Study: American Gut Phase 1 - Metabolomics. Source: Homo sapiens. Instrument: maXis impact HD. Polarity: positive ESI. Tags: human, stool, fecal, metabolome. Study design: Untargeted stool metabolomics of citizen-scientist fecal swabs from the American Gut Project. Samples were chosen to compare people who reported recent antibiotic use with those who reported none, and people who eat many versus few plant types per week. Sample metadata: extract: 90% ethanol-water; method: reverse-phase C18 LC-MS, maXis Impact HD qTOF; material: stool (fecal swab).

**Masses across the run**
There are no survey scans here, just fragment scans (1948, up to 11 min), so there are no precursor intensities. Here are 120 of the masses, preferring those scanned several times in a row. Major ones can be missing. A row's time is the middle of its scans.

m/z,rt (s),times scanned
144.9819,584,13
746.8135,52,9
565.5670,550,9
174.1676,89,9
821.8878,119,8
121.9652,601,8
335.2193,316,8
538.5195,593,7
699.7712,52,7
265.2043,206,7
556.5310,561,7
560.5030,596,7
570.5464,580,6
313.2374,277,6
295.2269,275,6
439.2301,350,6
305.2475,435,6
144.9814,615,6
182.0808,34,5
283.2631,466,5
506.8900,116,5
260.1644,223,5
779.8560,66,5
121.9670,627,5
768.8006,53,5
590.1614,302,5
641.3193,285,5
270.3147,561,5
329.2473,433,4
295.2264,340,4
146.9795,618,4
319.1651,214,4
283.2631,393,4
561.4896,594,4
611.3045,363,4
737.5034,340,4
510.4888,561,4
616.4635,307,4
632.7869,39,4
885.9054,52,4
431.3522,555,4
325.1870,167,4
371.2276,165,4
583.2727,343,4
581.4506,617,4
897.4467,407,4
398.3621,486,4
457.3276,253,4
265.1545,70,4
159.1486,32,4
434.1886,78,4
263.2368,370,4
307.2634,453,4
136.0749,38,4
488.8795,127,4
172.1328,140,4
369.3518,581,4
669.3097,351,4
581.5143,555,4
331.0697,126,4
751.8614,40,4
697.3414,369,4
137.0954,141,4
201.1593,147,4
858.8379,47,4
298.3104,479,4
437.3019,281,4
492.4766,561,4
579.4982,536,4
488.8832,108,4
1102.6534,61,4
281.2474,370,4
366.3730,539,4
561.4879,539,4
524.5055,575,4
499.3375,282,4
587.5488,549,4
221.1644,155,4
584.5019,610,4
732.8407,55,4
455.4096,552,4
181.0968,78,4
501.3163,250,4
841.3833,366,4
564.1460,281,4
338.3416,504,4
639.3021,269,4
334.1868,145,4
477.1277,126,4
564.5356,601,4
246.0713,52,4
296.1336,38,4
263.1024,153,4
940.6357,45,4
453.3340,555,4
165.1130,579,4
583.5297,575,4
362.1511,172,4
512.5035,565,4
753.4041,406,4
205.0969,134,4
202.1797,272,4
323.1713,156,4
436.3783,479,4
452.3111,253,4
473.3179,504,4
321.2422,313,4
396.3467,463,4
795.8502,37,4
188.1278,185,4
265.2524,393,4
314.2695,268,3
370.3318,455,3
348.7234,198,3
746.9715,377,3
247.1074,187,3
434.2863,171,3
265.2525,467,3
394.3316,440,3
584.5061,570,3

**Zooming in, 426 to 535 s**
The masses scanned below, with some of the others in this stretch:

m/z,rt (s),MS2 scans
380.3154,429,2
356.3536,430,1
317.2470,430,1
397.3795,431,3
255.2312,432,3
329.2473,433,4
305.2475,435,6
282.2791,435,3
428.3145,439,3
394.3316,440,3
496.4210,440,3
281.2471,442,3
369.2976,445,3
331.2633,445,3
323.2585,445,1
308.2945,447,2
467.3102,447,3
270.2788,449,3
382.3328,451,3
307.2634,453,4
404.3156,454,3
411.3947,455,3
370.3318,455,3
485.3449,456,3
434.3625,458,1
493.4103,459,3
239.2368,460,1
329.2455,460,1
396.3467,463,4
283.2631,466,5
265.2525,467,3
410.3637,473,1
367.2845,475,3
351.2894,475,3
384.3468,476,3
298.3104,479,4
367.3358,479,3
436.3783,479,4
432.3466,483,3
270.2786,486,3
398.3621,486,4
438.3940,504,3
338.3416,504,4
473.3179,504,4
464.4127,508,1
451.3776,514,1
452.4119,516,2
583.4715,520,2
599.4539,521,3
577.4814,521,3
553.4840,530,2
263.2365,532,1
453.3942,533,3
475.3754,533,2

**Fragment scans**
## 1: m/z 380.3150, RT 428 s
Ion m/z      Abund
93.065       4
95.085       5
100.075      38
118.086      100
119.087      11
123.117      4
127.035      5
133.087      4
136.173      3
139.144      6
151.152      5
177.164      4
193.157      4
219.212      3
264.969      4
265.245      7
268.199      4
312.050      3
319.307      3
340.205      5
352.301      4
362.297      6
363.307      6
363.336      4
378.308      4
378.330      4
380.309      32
Likely formula C23H41NO3 ([M+H]+, ion C23H42NO3+).
Peak assignments:
193.157: C13H21O+
123.117: C9H15+
118.086: C5H12NO2+
100.075: C5H10NO+
95.085: C7H11+

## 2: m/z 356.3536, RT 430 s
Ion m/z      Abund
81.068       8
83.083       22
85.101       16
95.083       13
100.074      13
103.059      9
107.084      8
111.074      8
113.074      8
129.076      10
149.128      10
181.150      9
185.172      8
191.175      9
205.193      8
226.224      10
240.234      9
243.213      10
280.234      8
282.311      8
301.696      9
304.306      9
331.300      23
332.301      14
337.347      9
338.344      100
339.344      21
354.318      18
Composition C22H46NO2+; not identified further. This scan alone may not settle the call.

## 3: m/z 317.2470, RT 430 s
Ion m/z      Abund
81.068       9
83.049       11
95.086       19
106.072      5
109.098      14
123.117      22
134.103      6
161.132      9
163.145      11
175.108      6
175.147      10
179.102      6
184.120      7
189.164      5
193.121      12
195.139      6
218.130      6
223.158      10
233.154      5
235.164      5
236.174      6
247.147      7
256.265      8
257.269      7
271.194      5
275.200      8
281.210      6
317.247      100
Composition C21H33O2+; not identified further.

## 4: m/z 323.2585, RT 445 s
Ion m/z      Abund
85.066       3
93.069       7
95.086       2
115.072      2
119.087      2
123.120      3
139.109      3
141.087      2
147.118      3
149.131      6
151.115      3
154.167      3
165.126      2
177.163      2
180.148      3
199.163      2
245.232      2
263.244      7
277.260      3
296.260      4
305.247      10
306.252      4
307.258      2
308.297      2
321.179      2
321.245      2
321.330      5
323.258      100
Composition C20H35O3+; not identified further.

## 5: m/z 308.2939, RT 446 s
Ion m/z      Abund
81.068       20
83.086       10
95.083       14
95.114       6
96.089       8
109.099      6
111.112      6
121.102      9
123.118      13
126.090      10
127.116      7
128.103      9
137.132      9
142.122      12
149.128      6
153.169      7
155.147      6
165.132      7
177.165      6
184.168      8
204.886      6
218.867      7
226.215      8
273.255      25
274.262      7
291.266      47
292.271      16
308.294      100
Probably FA 20:2 amide, C20H37NO, as [M+H]+.

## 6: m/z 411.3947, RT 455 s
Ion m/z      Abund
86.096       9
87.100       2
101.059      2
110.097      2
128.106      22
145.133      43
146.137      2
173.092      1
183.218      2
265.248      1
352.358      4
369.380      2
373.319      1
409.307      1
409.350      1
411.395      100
Likely formula C25H50N2O2 ([M+H]+, ion C25H51N2O2+).
Peak assignments:
411.395: C25H51N2O2+ precursor
145.133: C7H17N2O+
128.106: C7H14NO+
86.096: C5H12N+
Chance of each structure for C25H50N2O2 [M+H]+:
CCCCCCCCCCCCCCCCCC(=O)NCCCCCNC(C)=O (in silico) (21%)
not listed (79%)

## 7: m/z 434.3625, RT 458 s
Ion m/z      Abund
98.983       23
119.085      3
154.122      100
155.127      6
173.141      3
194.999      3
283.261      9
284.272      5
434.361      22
Composition C27H48NO3+; not identified further.
Peak assignments:
434.361: C27H48NO3+ precursor
283.261: C18H35O2+
154.122: C9H16NO+
Chance of each structure:
Calcitriol, C=C1C(=CC=C2CCCC3(C)C2CCC3C(C)CCCC(C)(C)O)CC(O)CC1O as [M+NH4]+ (25%)
Secalciferol, C=C1CCC(O)CC1=CC=C1CCCC2(C)C1CCC2C(C)CCC(O)C(C)(C)O as [M+NH4]+ (12%)
CC(C)(C)OC(=O)CCC1CCCC(NC(=O)C2CCCC(C3CCCCC3)CC2)C1 as [M+H]+ (8%)
Tacalcitol, C=C1C(=CC=C2CCCC3(C)C2CCC3C(C)CCC(O)C(C)C)CC(O)CC1O as [M+NH4]+ (3%)
not listed (52%)

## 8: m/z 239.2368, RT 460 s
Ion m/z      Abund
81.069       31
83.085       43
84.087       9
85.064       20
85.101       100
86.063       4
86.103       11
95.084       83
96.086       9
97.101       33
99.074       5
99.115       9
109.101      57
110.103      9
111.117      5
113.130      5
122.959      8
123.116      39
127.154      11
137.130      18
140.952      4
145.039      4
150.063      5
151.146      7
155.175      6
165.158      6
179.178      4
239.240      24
Composition C16H31O+; not identified further. Likely class: Fatty Acyls.
Peak assignments:
123.116: C9H15+
111.117: C8H15+
109.101: C8H13+
97.101: C7H13+
85.101: C6H13+
85.064: C5H9O+
83.085: C6H11+
81.069: C6H9+

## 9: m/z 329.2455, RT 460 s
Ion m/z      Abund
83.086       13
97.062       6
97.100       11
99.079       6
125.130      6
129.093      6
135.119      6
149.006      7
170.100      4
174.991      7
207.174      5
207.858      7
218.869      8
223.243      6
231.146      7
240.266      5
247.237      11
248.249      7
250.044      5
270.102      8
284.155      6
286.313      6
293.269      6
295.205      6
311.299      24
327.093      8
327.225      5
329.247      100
Losses from the precursor: HCl to 293.269. Low-mass fragments fit 97.100 C7H13+, 83.086 C6H11+. No confident formula. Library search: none.

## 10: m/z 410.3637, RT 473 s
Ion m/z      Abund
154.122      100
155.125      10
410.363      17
Likely formula C25H47NO3 ([M+H]+, ion C25H48NO3+).
Peak assignments:
410.363: C25H48NO3+ precursor
154.122: C9H16NO+
Chance of each structure for C25H47NO3 [M+H]+:
CCCCCCCCCCCCCCCC(=O)NCC1(CC(=O)O)CCCCC1 (in silico) (23%)
not listed (77%)

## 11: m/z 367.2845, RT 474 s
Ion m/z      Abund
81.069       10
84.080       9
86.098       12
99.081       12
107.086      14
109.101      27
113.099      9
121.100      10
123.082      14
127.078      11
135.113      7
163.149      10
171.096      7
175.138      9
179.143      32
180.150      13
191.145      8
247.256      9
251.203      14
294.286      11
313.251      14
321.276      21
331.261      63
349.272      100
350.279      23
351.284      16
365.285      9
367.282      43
Best formula C22H38O4 as [M+H]+; not identified further.
Peak assignments:
367.282: C22H39O4+ precursor
350.279: C22H38O3+•
349.272: C22H37O3+
331.261: C22H35O2+
321.276: C21H37O2+
313.251: C22H33O+
179.143: C12H19O+
121.100: C9H13+
109.101: C8H13+
99.081: C6H11O+
81.069: C6H9+

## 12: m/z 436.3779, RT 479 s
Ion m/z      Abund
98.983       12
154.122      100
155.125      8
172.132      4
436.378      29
Likely formula C27H49NO3 ([M+H]+, ion C27H50NO3+).
Peak assignments:
436.378: C27H50NO3+ precursor
154.122: C9H16NO+

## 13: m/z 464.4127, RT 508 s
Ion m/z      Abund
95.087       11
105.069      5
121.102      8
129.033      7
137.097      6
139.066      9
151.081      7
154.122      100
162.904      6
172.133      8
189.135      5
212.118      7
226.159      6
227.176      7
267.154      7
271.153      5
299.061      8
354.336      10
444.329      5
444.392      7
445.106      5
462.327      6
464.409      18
Low-mass fragments fit 172.133 C9H18NO2+, 154.122 C9H16NO+, 105.069 C8H9+. No confident formula. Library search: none.

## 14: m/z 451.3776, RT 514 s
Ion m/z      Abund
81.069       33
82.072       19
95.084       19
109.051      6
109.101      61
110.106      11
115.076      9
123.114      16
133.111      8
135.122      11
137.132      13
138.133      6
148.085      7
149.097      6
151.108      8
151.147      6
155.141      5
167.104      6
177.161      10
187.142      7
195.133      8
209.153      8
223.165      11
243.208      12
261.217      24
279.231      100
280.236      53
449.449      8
Ion formula probably C28H51O4+.
Peak assignments:
279.231: C18H31O2+
209.153: C13H21O2+
151.147: C11H19+
137.132: C10H17+
115.076: C6H11O2+
109.101: C8H13+
81.069: C6H9+

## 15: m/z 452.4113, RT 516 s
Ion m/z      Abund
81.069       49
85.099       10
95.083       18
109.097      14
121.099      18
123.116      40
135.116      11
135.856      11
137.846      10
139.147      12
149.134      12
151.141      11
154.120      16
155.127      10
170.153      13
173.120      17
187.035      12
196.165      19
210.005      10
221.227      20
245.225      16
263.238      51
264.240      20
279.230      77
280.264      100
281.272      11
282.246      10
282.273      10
Ion formula probably C28H54NO3+. This scan alone may not settle the call.
Peak assignments:
280.264: C18H34NO+
279.230: C18H31O2+
245.225: C18H29+
221.227: C16H29+
173.120: C12H15N+•
170.153: C10H20NO+
139.147: C10H19+
135.116: C10H15+
123.116: C9H15+
81.069: C6H9+

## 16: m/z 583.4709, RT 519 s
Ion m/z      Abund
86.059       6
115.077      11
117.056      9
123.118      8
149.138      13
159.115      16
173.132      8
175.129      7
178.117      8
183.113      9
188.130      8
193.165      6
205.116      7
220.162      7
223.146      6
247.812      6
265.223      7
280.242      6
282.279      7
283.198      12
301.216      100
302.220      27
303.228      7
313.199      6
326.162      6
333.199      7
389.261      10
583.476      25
Composition C38H63O4+; not identified further.
Peak assignments:
583.476: C38H63O4+ precursor
301.216: C20H29O2+
223.146: C17H19+
173.132: C13H17+

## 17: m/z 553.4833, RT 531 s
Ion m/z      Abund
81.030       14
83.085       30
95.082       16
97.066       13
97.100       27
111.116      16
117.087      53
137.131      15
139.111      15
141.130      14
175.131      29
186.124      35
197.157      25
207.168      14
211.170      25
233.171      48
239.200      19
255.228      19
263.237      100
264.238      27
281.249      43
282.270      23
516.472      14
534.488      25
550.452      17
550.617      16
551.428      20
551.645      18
Low-mass fragments fit 111.116 C8H15+, 83.085 C6H11+. No confident formula. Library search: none.

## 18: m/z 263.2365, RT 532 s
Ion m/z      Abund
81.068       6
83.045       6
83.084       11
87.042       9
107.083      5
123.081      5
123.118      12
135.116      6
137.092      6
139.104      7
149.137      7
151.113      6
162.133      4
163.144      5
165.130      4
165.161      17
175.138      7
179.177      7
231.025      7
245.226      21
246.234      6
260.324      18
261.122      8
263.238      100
Losses from the precursor: H2O to 245.226. Low-mass fragments fit 135.116 C10H15+. No confident formula. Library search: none.

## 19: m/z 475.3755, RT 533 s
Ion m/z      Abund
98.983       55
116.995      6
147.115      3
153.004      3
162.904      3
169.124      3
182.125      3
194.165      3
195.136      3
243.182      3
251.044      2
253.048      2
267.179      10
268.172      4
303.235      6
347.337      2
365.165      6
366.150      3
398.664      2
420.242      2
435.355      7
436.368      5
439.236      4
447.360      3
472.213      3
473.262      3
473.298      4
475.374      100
Likely formula C28H52O4 ([M+Na]+, ion C28H52NaO4+). Likely class: Fatty Acyls. This ion alone may not settle the call.
Peak assignments:
475.374: C28H52NaO4+ precursor
195.136: C12H19O2+

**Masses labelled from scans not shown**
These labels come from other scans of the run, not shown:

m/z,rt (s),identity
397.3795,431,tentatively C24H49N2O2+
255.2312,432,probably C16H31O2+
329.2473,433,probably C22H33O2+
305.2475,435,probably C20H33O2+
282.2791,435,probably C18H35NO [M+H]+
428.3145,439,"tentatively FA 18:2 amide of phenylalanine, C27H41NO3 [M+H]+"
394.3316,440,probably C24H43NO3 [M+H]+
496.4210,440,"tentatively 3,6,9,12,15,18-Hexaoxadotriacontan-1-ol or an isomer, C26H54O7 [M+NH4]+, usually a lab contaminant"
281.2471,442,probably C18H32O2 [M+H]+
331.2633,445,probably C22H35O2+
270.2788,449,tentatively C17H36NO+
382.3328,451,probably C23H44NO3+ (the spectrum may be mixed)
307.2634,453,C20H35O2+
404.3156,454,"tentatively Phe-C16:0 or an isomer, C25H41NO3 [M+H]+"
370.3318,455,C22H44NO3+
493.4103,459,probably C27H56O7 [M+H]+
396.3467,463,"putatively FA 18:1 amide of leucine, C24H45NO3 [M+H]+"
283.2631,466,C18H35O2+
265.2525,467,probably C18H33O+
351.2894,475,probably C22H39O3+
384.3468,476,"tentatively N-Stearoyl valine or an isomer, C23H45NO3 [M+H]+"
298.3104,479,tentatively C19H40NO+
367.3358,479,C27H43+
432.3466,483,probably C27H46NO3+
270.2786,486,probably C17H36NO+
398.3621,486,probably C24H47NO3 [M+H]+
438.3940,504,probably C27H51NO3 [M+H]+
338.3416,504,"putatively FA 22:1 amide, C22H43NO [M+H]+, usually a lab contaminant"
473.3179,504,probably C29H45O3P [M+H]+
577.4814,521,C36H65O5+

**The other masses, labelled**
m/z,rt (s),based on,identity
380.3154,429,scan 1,probably C23H41NO3 [M+H]+
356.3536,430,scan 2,probably C22H46NO2+
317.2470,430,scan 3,probably C21H33O2+
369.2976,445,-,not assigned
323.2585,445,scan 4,probably C20H35O3+
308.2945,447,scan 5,"likely FA 20:2 amide, C20H37NO [M+H]+"
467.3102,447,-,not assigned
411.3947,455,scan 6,probably C25H50N2O2 [M+H]+
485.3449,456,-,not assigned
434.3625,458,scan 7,C27H48NO3+
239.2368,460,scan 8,C16H31O+
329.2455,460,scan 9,not assigned
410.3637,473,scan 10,probably C25H47NO3 [M+H]+
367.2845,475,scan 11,probably C22H38O4 [M+H]+
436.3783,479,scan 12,probably C27H49NO3 [M+H]+
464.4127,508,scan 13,not assigned
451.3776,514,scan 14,tentatively C28H51O4+
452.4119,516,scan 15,tentatively C28H54NO3+
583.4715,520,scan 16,C38H63O4+
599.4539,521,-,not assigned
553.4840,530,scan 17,not assigned
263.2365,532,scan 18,not assigned
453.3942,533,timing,probably [M+H]+ of the molecule that gives 475.3754 (C28H52O4)
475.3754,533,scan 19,probably C28H52O4 [M+Na]+

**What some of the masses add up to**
- At 533 s, 2 masses probably come from one molecule, C28H52O4: 475.3754 [M+Na]+ and 453.3942 [M+H]+.